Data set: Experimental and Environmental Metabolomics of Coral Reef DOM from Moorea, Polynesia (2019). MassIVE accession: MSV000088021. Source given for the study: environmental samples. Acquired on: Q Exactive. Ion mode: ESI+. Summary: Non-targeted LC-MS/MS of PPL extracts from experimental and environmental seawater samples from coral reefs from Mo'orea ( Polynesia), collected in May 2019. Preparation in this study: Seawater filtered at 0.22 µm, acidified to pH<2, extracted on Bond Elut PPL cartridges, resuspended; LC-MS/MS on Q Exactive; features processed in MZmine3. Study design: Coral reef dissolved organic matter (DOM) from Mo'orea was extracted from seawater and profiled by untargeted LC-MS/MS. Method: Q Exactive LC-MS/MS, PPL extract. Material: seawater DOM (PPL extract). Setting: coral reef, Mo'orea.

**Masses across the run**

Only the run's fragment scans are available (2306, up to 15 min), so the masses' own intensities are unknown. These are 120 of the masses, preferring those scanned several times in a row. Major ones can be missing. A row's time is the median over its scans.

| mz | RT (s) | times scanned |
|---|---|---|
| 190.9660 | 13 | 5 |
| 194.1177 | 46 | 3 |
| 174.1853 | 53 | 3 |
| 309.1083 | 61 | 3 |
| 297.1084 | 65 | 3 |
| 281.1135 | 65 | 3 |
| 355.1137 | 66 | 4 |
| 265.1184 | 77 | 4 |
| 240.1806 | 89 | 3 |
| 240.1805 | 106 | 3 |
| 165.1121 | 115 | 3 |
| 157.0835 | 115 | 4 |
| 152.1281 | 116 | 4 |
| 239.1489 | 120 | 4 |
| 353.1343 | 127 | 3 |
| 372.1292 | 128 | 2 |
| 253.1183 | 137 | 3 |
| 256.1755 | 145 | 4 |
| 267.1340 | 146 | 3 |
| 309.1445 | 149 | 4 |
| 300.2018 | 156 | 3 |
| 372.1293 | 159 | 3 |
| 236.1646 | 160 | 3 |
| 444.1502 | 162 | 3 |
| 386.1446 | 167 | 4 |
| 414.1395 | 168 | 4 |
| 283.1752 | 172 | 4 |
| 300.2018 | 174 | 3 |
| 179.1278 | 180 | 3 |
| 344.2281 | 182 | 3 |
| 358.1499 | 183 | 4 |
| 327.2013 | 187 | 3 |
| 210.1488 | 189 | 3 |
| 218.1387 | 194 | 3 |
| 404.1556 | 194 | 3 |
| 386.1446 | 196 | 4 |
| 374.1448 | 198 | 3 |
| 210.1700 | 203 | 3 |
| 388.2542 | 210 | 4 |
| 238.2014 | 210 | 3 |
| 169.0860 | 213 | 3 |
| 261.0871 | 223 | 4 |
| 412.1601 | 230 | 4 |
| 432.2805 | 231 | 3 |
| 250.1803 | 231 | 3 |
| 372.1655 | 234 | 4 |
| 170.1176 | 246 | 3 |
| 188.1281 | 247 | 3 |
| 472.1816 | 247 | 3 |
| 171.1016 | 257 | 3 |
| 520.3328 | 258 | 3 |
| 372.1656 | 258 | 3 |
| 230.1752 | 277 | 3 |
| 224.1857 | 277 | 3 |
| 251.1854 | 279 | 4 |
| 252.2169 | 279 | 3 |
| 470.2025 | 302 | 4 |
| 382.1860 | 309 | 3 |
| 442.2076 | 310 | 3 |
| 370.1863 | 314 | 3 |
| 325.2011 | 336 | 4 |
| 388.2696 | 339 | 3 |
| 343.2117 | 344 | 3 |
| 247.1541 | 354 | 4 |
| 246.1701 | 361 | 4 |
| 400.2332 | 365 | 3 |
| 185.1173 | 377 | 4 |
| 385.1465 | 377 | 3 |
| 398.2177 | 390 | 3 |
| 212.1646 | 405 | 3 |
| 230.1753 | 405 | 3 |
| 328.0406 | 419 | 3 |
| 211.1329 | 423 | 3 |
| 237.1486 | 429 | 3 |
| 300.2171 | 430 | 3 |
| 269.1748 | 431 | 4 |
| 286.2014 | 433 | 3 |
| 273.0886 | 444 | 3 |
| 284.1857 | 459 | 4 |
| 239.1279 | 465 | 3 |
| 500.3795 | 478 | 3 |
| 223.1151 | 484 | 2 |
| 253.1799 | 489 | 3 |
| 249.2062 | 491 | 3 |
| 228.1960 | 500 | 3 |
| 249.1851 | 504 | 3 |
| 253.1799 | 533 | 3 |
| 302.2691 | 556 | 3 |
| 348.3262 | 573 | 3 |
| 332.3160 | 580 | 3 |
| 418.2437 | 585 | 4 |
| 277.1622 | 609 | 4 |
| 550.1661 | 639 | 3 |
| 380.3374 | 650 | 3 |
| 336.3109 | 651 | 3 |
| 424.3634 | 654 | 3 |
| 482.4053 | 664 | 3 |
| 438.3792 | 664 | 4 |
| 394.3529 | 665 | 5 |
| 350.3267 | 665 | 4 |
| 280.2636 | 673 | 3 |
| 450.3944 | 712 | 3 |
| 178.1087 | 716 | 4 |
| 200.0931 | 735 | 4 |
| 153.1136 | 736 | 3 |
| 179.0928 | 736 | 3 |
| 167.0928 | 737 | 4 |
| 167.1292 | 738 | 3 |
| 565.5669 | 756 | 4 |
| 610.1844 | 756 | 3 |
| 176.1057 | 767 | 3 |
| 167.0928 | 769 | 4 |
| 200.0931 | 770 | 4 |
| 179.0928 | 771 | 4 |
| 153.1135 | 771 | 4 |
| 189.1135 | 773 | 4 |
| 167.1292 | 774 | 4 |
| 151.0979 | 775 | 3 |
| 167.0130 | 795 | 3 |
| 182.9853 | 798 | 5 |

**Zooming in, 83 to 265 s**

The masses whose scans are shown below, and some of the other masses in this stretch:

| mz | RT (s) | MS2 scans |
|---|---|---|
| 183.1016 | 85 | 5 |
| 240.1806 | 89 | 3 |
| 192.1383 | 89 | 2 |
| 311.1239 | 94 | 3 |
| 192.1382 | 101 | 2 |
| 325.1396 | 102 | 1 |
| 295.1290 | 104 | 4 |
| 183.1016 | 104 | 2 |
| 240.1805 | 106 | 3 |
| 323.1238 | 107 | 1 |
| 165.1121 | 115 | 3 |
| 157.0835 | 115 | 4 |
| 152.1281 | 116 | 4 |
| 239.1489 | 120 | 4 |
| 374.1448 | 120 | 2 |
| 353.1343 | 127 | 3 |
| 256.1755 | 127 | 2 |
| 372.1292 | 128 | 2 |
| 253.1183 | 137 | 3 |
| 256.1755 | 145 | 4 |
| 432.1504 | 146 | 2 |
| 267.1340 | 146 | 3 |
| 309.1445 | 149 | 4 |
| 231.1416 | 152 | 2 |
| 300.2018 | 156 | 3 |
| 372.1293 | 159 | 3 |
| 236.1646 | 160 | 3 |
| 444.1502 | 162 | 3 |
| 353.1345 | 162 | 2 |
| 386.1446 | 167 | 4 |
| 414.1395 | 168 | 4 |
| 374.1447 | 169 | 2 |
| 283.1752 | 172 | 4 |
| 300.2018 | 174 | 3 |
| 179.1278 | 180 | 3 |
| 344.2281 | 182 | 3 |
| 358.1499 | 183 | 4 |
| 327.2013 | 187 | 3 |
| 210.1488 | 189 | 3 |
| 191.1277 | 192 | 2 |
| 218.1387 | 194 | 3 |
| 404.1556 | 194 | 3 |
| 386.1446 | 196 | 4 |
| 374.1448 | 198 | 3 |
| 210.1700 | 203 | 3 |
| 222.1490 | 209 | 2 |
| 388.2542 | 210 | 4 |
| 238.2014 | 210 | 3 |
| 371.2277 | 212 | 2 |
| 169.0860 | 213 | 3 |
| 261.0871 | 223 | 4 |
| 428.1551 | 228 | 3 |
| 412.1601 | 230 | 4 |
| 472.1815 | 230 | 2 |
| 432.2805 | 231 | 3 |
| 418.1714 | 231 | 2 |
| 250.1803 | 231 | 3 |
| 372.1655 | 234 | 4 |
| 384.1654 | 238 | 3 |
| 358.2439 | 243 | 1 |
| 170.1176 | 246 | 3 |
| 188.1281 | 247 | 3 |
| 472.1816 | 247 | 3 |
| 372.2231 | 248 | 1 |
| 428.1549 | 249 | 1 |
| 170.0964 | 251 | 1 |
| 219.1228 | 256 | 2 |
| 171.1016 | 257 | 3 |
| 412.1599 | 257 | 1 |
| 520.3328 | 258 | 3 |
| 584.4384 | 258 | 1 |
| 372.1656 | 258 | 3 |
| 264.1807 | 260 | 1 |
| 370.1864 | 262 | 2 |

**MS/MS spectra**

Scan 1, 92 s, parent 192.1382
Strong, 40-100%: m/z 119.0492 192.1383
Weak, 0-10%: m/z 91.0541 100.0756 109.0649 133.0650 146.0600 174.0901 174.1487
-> The ion is C12H18NO+. Likely class: Benzene and substituted derivatives.
Annotated peaks: 192.1383 = C12H18NO+ precursor; 133.0650 = C9H9O+ loss of C3H9N; 119.0492 = C8H7O+ loss of C4H11N; 100.0756 = C5H10NO+ loss of C7H8

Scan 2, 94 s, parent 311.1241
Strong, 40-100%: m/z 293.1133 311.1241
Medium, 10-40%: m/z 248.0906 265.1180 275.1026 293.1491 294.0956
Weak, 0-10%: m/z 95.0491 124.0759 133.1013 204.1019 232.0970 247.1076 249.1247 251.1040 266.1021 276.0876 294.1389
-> Ion C14H19N2O6+, likely [M+H]+ of C14H18N2O6; structure open.
Annotated peaks: 311.1241 = C14H19N2O6+ precursor; 293.1133 = C14H17N2O5+ loss of H2O; 276.0876 = C14H14NO5+ loss of H2O + NH3; 275.1026 = C14H15N2O4+ loss of 2 H2O; 266.1021 = C13H16NO5+ loss of CH3NO; 265.1180 = C13H17N2O4+ loss of CH2O2; 247.1076 = C13H15N2O3+ loss of CH2O2 + H2O; 232.0970 = C13H14NO3+ loss of CH5NO3; 204.1019 = C12H14NO2+ loss of C2H5NO4; 133.1013 = C10H13+ loss of C4H6N2O6; 124.0759 = C7H10NO+ loss of C7H9NO5; 95.0491 = C6H7O+

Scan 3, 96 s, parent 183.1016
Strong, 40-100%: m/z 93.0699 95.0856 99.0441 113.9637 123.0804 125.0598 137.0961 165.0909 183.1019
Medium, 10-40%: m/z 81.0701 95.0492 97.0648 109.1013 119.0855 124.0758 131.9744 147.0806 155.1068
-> Ion C10H15O3+, likely [M+H]+ of C10H14O3; structure open.
Annotated peaks: 183.1019 = C10H15O3+ precursor; 165.0909 = C10H13O2+ loss of H2O; 155.1068 = C9H15O2+ loss of CO; 147.0806 = C10H11O+ loss of 2 H2O; 137.0961 = C9H13O+ loss of CH2O2; 125.0598 = C7H9O2+ loss of C3H6O; 123.0804 = C8H11O+ loss of C2H4O2; 119.0855 = C9H11+ loss of CH2O2 + H2O; 109.1013 = C8H13+ loss of C2H2O3; 99.0441 = C5H7O2+ loss of C5H8O; 97.0648 = C6H9O+ loss of C4H6O2; 95.0856 = C7H11+ loss of C3H4O3; 95.0492 = C6H7O+ loss of C4H8O2; 93.0699 = C7H9+ loss of C3H6O3; 81.0701 = C6H9+ loss of C4H6O3

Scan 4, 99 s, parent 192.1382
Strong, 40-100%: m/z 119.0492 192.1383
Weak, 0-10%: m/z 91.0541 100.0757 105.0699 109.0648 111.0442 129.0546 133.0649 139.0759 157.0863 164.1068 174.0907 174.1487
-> The ion is C12H18NO+. Likely class: Benzene and substituted derivatives.
Annotated peaks: 192.1383 = C12H18NO+ precursor; 133.0649 = C9H9O+ loss of C3H9N; 119.0492 = C8H7O+ loss of C4H11N; 100.0757 = C5H10NO+ loss of C7H8

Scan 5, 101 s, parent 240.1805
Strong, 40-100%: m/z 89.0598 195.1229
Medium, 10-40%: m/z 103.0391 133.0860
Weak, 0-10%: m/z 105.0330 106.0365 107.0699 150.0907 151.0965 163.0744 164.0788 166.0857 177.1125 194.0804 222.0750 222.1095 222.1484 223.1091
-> Ion C10H26NO5+, likely [M+NH4]+ of C10H22O5; structure open. Likely class: Organooxygen compounds.
Candidates for C10H22O5 [M+NH4]+, with the chance of each: 3,6,9,12-Tetraoxatetradecan-1-ol, CCOCCOCCOCCOCCO 0.43; something else 0.57
Annotated peaks: 195.1229 = C8H19O5+ loss of C2H7N; 177.1125 = C8H17O4+; 151.0965 = C6H15O4+ loss of C4H11NO; 103.0391 = C4H7O3+; 89.0598 = C4H9O2+

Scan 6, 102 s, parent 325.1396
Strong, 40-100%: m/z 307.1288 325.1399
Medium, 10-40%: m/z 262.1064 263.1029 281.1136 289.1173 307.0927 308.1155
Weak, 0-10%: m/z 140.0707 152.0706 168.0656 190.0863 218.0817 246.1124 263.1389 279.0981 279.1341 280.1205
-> The ion is C15H21N2O6+.
Annotated peaks: 325.1399 = C15H21N2O6+ precursor; 307.1288 = C15H19N2O5+ loss of H2O; 281.1136 = C13H17N2O5+ loss of C2H4O; 279.1341 = C14H19N2O4+ loss of CH2O2; 279.0981 = C13H15N2O5+ loss of C2H6O; 263.1389 = C14H19N2O3+ loss of CH2O3; 263.1029 = C13H15N2O4+ loss of C2H6O2; 246.1124 = C14H16NO3+ loss of CH5NO3; 218.0817 = C12H12NO3+ loss of C3H9NO3; 190.0863 = C11H12NO2+ loss of C4H9NO4; 168.0656 = C8H10NO3+ loss of C7H11NO3; 152.0706 = C8H10NO2+ loss of C7H11NO4; 140.0707 = C7H10NO2+ loss of C8H11NO4

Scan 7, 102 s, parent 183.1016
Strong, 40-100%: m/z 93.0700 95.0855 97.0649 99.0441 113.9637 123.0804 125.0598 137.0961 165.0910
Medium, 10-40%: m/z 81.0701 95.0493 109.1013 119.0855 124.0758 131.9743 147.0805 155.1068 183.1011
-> Ion C10H15O3+, likely [M+H]+ of C10H14O3; structure open.
Annotated peaks: 183.1011 = C10H15O3+ precursor; 165.0910 = C10H13O2+ loss of H2O; 155.1068 = C9H15O2+ loss of CO; 147.0805 = C10H11O+ loss of 2 H2O; 137.0961 = C9H13O+ loss of CH2O2; 125.0598 = C7H9O2+ loss of C3H6O; 123.0804 = C8H11O+ loss of C2H4O2; 119.0855 = C9H11+ loss of CH2O2 + H2O; 109.1013 = C8H13+ loss of C2H2O3; 99.0441 = C5H7O2+ loss of C5H8O; 97.0649 = C6H9O+ loss of C4H6O2; 95.0855 = C7H11+ loss of C3H4O3; 95.0493 = C6H7O+ loss of C4H8O2; 93.0700 = C7H9+ loss of C3H6O3; 81.0701 = C6H9+ loss of C4H6O3

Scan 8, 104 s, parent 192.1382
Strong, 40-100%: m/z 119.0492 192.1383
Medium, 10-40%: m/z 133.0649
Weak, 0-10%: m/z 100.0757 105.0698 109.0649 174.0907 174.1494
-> The ion is C12H18NO+.
Annotated peaks: 192.1383 = C12H18NO+ precursor; 133.0649 = C9H9O+ loss of C3H9N; 119.0492 = C8H7O+ loss of C4H11N; 100.0757 = C5H10NO+ loss of C7H8

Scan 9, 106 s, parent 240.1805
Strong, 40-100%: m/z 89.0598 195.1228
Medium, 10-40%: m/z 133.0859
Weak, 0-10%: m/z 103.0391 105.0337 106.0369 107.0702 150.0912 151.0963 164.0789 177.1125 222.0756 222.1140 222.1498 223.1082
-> Ion C10H26NO5+, likely [M+NH4]+ of C10H22O5; structure open.
Candidates for C10H22O5 [M+NH4]+, with the chance of each: 3,6,9,12-Tetraoxatetradecan-1-ol, CCOCCOCCOCCOCCO 0.43; something else 0.57
Annotated peaks: 195.1228 = C8H19O5+ loss of C2H7N; 177.1125 = C8H17O4+; 151.0963 = C6H15O4+ loss of C4H11NO; 107.0702 = C4H11O3+ loss of C6H15NO2; 103.0391 = C4H7O3+; 89.0598 = C4H9O2+

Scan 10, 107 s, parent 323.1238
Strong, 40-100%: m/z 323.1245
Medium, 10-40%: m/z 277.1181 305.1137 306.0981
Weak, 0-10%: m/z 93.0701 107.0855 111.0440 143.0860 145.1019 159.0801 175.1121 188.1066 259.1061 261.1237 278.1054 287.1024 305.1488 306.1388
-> The ion is C15H19N2O6+.
Annotated peaks: 323.1245 = C15H19N2O6+ precursor; 306.0981 = C15H16NO6+ loss of NH3; 305.1137 = C15H17N2O5+ loss of H2O; 287.1024 = C15H15N2O4+ loss of 2 H2O; 277.1181 = C14H17N2O4+ loss of CH2O2; 261.1237 = C14H17N2O3+ loss of CH2O3; 259.1061 = C11H17NO6+•; 188.1066 = C12H14NO+ loss of C3H5NO5; 175.1121 = C12H15O+ loss of C3H4N2O5; 159.0801 = C11H11O+ loss of C4H8N2O5; 145.1019 = C11H13+ loss of C4H6N2O6; 143.0860 = C11H11+ loss of C4H8N2O6; 111.0440 = C6H7O2+; 107.0855 = C8H11+; 93.0701 = C7H9+

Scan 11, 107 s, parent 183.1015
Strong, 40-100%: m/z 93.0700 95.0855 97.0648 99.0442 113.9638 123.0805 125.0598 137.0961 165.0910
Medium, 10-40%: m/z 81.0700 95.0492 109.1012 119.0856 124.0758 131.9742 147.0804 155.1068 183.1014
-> Ion C10H15O3+, likely [M+H]+ of C10H14O3; structure open.
Annotated peaks: 183.1014 = C10H15O3+ precursor; 165.0910 = C10H13O2+ loss of H2O; 155.1068 = C9H15O2+ loss of CO; 147.0804 = C10H11O+ loss of 2 H2O; 137.0961 = C9H13O+ loss of CH2O2; 125.0598 = C7H9O2+ loss of C3H6O; 123.0805 = C8H11O+ loss of C2H4O2; 119.0856 = C9H11+ loss of CH2O2 + H2O; 109.1012 = C8H13+ loss of C2H2O3; 99.0442 = C5H7O2+ loss of C5H8O; 97.0648 = C6H9O+ loss of C4H6O2; 95.0855 = C7H11+ loss of C3H4O3; 95.0492 = C6H7O+ loss of C4H8O2; 93.0700 = C7H9+ loss of C3H6O3; 81.0700 = C6H9+ loss of C4H6O3

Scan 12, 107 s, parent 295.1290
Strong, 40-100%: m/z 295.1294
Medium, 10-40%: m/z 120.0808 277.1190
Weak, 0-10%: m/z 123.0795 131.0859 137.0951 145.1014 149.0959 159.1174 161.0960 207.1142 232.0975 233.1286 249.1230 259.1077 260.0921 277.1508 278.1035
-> The ion is C14H19N2O5+.
Candidates, with the chance of each: Glutamylphenylalanine, NC(CCC(=O)NC(Cc1ccccc1)C(=O)O)C(=O)O as [M+H]+ 0.16; NC(CCC(=O)C1(CC(N)C(=O)O)C=CC(O)=CC1)C(=O)O as [M+H-H2O]+ 0.04; something else 0.80
Annotated peaks: 295.1294 = C14H19N2O5+ precursor; 277.1190 = C14H17N2O4+ loss of H2O; 260.0921 = C14H14NO4+ loss of H2O + NH3; 259.1077 = C14H15N2O3+ loss of 2 H2O; 249.1230 = C13H17N2O3+ loss of CH2O2; 233.1286 = C13H17N2O2+ loss of CH2O3; 232.0975 = C13H14NO3+ loss of CH5NO2; 161.0960 = C11H13O+ loss of C3H6N2O4; 159.1174 = C12H15+ loss of C2H4N2O5; 149.0959 = C10H13O+ loss of C4H6N2O4; 145.1014 = C11H13+ loss of C3H6N2O5; 131.0859 = C10H11+ loss of C4H8N2O5; 120.0808 = C8H10N+ loss of C6H9NO5

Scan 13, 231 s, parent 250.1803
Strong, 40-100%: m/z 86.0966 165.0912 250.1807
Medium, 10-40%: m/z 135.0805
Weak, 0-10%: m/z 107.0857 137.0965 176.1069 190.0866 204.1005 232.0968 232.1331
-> Ion C15H24NO2+, likely [M+H]+ of C15H23NO2; structure open.
Annotated peaks: 250.1807 = C15H24NO2+ precursor; 165.0912 = C10H13O2+ loss of C5H11N; 137.0965 = C9H13O+ loss of C6H11NO; 135.0805 = C9H11O+ loss of C6H13NO; 86.0966 = C5H12N+ loss of C10H12O2

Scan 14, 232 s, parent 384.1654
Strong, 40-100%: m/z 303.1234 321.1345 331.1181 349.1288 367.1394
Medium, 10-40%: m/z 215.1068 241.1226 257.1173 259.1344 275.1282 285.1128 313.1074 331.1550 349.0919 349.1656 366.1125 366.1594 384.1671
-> Ion C18H26NO8+, likely [M+NH4]+ of C18H22O8; structure open.
Annotated peaks: 384.1671 = C18H26NO8+ precursor; 367.1394 = C18H23O8+ loss of NH3; 349.1288 = C18H21O7+ loss of H2O + NH3; 331.1181 = C18H19O6+ loss of 2 H2O + NH3; 313.1074 = C18H17O5+; 303.1234 = C17H19O5+; 285.1128 = C17H17O4+; 275.1282 = C16H19O4+ loss of C2H7NO4; 257.1173 = C16H17O3+; 241.1226 = C16H17O2+; 215.1068 = C14H15O2+ loss of C4H11NO6

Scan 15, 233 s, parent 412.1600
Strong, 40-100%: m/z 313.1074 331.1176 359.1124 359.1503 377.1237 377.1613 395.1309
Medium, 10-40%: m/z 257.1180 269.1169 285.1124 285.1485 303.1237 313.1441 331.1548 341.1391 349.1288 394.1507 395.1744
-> The ion is C19H26NO9+.
Annotated peaks: 394.1507 = C19H24NO8+ loss of H2O; 377.1237 = C19H21O8+ loss of H2O + NH3; 359.1124 = C19H19O7+ loss of 2 H2O + NH3; 349.1288 = C18H21O7+ loss of CH5NO2; 331.1176 = C18H19O6+; 313.1074 = C18H17O5+; 303.1237 = C17H19O5+ loss of C2H7NO4; 285.1485 = C18H21O3+ loss of CH5NO6; 285.1124 = C17H17O4+; 269.1169 = C17H17O3+; 257.1180 = C16H17O3+ loss of C3H9NO6

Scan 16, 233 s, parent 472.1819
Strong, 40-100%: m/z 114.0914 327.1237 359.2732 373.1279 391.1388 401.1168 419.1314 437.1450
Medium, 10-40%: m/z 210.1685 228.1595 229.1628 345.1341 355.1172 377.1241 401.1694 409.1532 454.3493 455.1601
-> The ion is C21H30NO11+.
Annotated peaks: 437.1450 = C21H25O10+ loss of H2O + NH3; 401.1694 = C18H27NO9+•; 391.1388 = C20H23O8+; 377.1241 = C19H21O8+; 373.1279 = C20H21O7+; 355.1172 = C20H19O6+; 345.1341 = C19H21O6+; 327.1237 = C19H19O5+; 228.1595 = C12H22NO3+

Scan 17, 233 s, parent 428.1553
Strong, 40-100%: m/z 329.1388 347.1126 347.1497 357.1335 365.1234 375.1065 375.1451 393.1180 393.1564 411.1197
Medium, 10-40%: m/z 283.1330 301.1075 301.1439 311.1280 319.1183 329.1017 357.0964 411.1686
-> Ion C19H26NO10+, likely [M+NH4]+ of C19H22O10; structure open.
Annotated peaks: 393.1180 = C19H21O9+ loss of H2O + NH3; 365.1234 = C18H21O8+ loss of CH5NO2; 357.0964 = C19H17O7+; 347.1126 = C18H19O7+; 329.1017 = C18H17O6+; 319.1183 = C17H19O6+ loss of C2H7NO4; 301.1439 = C18H21O4+ loss of CH5NO6; 301.1075 = C17H17O5+; 283.1330 = C18H19O3+

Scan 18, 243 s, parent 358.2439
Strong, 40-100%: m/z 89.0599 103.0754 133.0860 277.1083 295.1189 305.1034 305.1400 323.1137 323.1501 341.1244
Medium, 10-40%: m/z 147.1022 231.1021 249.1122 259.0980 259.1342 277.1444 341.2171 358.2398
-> The ion is C15H36NO8+. Much of the strong signal is not assigned to this ion.

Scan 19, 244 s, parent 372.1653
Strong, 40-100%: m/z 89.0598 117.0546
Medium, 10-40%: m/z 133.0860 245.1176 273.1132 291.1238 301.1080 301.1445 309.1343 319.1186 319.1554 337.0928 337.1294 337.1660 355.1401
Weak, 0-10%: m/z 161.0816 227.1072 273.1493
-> Ion C17H26NO8+, likely [M+NH4]+ of C17H22O8; structure open.
Annotated peaks: 319.1186 = C17H19O6+ loss of 2 H2O + NH3; 309.1343 = C16H21O6+ loss of CH5NO2; 301.1080 = C17H17O5+; 291.1238 = C16H19O5+; 273.1132 = C16H17O4+; 245.1176 = C15H17O3+; 227.1072 = C15H15O2+; 161.0816 = C7H13O4+; 133.0860 = C6H13O3+; 117.0546 = C5H9O3+; 89.0598 = C4H9O2+

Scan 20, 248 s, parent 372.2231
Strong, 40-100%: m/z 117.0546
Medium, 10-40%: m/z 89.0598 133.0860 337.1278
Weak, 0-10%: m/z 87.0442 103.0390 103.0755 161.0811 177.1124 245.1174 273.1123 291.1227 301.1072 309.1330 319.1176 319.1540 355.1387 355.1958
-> Tentatively COC(=O)COCCOCCOCCOCCOCCOCCO or a related isomer (C15H30O9, [M+NH4]+). Likely class: Carboxylic acids and derivatives.
Candidates for C15H30O9 [M+NH4]+, with the chance of each: COC(=O)COCCOCCOCCOCCOCCOCCO 0.17; O=C(O)CCOCCOCCOCCOCCOCCOCCO 0.04; something else 0.79
Annotated peaks: 355.1958 = C15H31O9+ loss of NH3; 177.1124 = C8H17O4+ loss of C7H17NO5; 161.0811 = C7H13O4+; 133.0860 = C6H13O3+; 117.0546 = C5H9O3+; 103.0390 = C4H7O3+; 89.0598 = C4H9O2+

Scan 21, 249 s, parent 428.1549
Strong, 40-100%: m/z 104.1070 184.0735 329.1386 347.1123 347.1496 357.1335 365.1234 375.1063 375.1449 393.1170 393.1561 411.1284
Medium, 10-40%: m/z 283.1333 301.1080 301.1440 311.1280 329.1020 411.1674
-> Neutral losses: NH3 to 411.1284, H2O + NH3 to 393.1170. By mass alone: 104.1070 C5H14NO+. Often a marker: 104.1070 (choline); isomers are possible. No formula scored well. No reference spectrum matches.

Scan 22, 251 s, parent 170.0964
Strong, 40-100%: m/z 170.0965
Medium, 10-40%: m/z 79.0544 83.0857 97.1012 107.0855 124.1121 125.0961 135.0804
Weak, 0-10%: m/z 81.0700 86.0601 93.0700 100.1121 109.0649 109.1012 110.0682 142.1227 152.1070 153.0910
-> Best ion formula, uncertain: C12H12N+. This spectrum alone may not be enough to confirm it.

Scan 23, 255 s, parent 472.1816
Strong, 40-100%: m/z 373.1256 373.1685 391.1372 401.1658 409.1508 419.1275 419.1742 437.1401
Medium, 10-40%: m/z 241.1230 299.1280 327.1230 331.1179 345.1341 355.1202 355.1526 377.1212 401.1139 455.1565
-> Ion C21H30NO11+, likely [M+NH4]+ of C21H26O11; structure open.

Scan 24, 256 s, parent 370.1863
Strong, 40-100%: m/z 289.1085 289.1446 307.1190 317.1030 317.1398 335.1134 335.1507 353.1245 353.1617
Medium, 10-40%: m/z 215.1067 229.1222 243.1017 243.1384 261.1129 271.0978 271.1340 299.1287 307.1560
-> Ion C18H28NO7+, likely [M+NH4]+ of C18H24O7; structure open.

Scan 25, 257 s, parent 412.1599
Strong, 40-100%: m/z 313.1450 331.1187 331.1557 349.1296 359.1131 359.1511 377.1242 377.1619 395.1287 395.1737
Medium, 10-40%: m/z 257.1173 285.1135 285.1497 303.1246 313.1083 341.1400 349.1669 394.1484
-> Ion C19H26NO9+, likely [M+NH4]+ of C19H22O9; structure open.

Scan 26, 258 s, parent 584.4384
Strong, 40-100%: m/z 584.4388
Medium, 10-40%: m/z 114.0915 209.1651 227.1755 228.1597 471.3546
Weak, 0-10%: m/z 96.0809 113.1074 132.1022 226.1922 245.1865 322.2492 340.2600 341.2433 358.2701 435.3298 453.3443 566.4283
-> [M+H]+ of C30H57N5O6, probably NCCCCCC(=O)NCCCCCC(=O)NCCCCCC(=O)NCCCCCC(=O)NCCCCCC(=O)O. Likely class: Fatty Acyls.
Candidates for C30H57N5O6 [M+H]+, with the chance of each: NCCCCCC(=O)NCCCCCC(=O)NCCCCCC(=O)NCCCCCC(=O)NCCCCCC(=O)O 0.80; something else 0.20
Annotated peaks: 584.4388 = C30H58N5O6+ precursor; 566.4283 = C30H56N5O5+ loss of H2O; 471.3546 = C24H47N4O5+ (*NCCCCCC(=O)NCCCCCC(=O)NCCCCCC(=O)NCCCCCC(=O)O); 453.3443 = C24H45N4O4+ (*C(=O)CCCCCNC(=O)CCCCCNC(=O)CCCCCNC(=O)CCCCCN); 358.2701 = C18H36N3O4+ (*NCCCCCC(=O)NCCCCCC(=O)NCCCCCC(=O)O); 341.2433 = C18H33N2O4+ (*CCCCCC(=O)NCCCCCC(=O)NCCCCCC(=O)O); 340.2600 = C18H34N3O3+ (*C(=O)CCCCCNC(=O)CCCCCNC(=O)CCCCCN); 322.2492 = C18H32N3O2+; 245.1865 = C12H25N2O3+ (*NCCCCCC(=O)NCCCCCC(=O)O); 228.1597 = C12H22NO3+ (*CCCCCC(=O)NCCCCCC(=O)O); 227.1755 = C12H23N2O2+ (*C(=O)CCCCCNC(=O)CCCCCN); 226.1922 = C12H24N3O+; 209.1651 = C12H21N2O+; 132.1022 = C6H14NO2+ (*NCCCCCC(=O)O); 114.0915 = C6H12NO+ (*C(=O)CCCCCN); 113.1074 = C6H13N2+; 96.0809 = C6H10N+

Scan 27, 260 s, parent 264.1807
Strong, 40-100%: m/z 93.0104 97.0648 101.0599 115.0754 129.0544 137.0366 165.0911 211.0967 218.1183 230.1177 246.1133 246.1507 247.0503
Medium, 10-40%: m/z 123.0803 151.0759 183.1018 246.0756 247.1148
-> The ion is C12H26NO5+. This scan alone may not settle the call.

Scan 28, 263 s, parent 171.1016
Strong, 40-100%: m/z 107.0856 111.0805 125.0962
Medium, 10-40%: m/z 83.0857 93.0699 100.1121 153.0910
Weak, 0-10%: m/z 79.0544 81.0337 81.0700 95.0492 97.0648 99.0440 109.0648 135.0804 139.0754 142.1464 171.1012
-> Ion C9H15O3+, likely [M+H]+ of C9H14O3; structure open. Likely class: Lactones.
Annotated peaks: 171.1012 = C9H15O3+ precursor; 153.0910 = C9H13O2+ loss of H2O; 125.0962 = C8H13O+ loss of CH2O2; 111.0805 = C7H11O+ loss of C2H4O2; 107.0856 = C8H11+ loss of CH2O2 + H2O; 97.0648 = C6H9O+ loss of C3H6O2; 95.0492 = C6H7O+ loss of C3H8O2; 93.0699 = C7H9+ loss of C2H6O3; 83.0857 = C6H11+ loss of C3H4O3; 81.0337 = C5H5O+ loss of C4H10O2; 79.0544 = C6H7+ loss of C3H8O3

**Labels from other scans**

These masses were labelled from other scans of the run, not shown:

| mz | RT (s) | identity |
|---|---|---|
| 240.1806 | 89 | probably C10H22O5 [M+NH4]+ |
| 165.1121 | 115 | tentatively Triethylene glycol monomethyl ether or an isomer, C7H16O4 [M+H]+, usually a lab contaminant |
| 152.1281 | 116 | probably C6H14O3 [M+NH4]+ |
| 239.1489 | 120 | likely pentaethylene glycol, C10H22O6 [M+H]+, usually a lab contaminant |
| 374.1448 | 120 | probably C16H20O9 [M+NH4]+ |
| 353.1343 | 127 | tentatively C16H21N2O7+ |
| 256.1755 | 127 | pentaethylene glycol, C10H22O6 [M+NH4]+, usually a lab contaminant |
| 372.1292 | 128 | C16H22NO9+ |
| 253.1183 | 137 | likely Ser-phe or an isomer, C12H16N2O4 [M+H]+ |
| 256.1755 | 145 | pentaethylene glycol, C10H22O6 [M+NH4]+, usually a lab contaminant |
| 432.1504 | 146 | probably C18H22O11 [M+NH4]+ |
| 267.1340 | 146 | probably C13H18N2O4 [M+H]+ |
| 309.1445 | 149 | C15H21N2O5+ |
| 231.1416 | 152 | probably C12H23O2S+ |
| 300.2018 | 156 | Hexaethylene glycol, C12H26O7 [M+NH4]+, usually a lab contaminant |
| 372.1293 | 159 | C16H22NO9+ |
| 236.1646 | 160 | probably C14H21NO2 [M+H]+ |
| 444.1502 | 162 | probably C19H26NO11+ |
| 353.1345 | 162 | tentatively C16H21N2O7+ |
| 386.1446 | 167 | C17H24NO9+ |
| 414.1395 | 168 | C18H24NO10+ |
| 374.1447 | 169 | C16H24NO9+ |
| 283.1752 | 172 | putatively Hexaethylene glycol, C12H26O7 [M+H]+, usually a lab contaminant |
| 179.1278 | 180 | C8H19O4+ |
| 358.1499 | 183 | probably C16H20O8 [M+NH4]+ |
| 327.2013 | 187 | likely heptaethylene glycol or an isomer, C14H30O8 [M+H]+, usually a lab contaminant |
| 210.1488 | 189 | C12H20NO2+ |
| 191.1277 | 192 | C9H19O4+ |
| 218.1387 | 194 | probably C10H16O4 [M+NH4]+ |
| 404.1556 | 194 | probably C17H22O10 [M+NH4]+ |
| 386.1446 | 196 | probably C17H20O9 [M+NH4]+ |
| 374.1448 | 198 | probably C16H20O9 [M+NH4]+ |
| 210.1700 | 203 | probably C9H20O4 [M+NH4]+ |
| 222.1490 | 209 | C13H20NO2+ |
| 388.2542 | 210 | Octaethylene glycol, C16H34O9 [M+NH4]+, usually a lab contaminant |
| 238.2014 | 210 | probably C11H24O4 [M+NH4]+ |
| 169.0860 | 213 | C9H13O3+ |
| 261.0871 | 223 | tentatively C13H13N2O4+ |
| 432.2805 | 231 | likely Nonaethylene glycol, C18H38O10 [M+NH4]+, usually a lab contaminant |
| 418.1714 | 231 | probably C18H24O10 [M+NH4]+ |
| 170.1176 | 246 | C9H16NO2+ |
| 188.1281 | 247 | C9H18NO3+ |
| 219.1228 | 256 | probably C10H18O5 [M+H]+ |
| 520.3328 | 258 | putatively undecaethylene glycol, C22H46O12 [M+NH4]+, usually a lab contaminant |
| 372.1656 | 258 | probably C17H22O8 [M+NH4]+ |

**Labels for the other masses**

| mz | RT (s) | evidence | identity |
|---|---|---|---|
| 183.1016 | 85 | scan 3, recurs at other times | probably C10H14O3 [M+H]+ (perhaps background, or a peak's tail) |
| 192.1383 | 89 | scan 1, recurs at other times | C12H18NO+ (perhaps background, or a peak's tail) |
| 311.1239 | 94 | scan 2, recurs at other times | probably C14H18N2O6 [M+H]+ (perhaps background, or a peak's tail) |
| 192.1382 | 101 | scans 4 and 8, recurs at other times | C12H18NO+ (perhaps background, or a peak's tail) |
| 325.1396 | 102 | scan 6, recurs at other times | C15H21N2O6+ (perhaps background, or a peak's tail) |
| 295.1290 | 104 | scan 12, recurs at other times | C14H19N2O5+ (perhaps background, or a peak's tail) |
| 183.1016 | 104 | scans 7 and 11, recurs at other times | probably C10H14O3 [M+H]+ (perhaps background, or a peak's tail) |
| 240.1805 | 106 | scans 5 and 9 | probably C10H22O5 [M+NH4]+ |
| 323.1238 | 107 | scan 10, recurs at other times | C15H19N2O6+ (perhaps background, or a peak's tail) |
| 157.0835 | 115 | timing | probably [M+Na]+ of the molecule that gives 152.1281 (C6H14O3) |
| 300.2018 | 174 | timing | probably [M+NH4]+ of the molecule that gives 283.1752 (putatively Hexaethylene glycol), usually a lab contaminant |
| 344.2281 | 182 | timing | probably [M+NH4]+ of the molecule that gives 327.2013 (likely heptaethylene glycol or an isomer), usually a lab contaminant |
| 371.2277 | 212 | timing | probably [M+H]+ of the molecule that gives 388.2542 (Octaethylene glycol), usually a lab contaminant |
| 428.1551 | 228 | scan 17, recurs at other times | probably C19H22O10 [M+NH4]+ (perhaps background, or a peak's tail) |
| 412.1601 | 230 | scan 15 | C19H26NO9+ |
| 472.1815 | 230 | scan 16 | C21H30NO11+ |
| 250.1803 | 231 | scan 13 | probably C15H23NO2 [M+H]+ |
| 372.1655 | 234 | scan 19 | probably C17H22O8 [M+NH4]+ |
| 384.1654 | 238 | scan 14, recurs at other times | probably C18H22O8 [M+NH4]+ (perhaps background, or a peak's tail) |
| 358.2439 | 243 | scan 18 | probably C15H36NO8+ (the spectrum may be mixed) |
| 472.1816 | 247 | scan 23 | probably C21H26O11 [M+NH4]+ |
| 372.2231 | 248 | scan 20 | tentatively COC(=O)COCCOCCOCCOCCOCCOCCO or an isomer, C15H30O9 [M+NH4]+, usually a lab contaminant |
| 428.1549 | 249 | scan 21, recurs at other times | not assigned (perhaps background, or a peak's tail) |
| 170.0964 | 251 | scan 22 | tentatively C12H12N+ |
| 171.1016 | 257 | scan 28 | probably C9H14O3 [M+H]+ |
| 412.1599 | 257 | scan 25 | probably C19H22O9 [M+NH4]+ |
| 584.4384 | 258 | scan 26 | likely NCCCCCC(=O)NCCCCCC(=O)NCCCCCC(=O)NCCCCCC(=O)NCCCCCC(=O)O, C30H57N5O6 [M+H]+, usually a lab contaminant |
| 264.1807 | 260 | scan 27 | probably C12H26NO5+ |
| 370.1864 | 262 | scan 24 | probably C18H24O7 [M+NH4]+ |

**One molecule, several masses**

- At 116 s, 2 masses probably come from one molecule, C6H14O3: 152.1281 [M+NH4]+ and 157.0835 [M+Na]+.
- At 172 s, 2 masses probably come from one molecule, putatively Hexaethylene glycol (C12H26O7), usually a lab contaminant: 283.1752 [M+H]+ and 300.2018 [M+NH4]+.
- At 187 s, 2 masses probably come from one molecule, likely heptaethylene glycol or an isomer (C14H30O8), usually a lab contaminant: 327.2013 [M+H]+ and 344.2281 [M+NH4]+.
- At 210 s, 2 masses probably come from one molecule, Octaethylene glycol (C16H34O9), usually a lab contaminant: 388.2542 [M+NH4]+ and 371.2277 [M+H]+.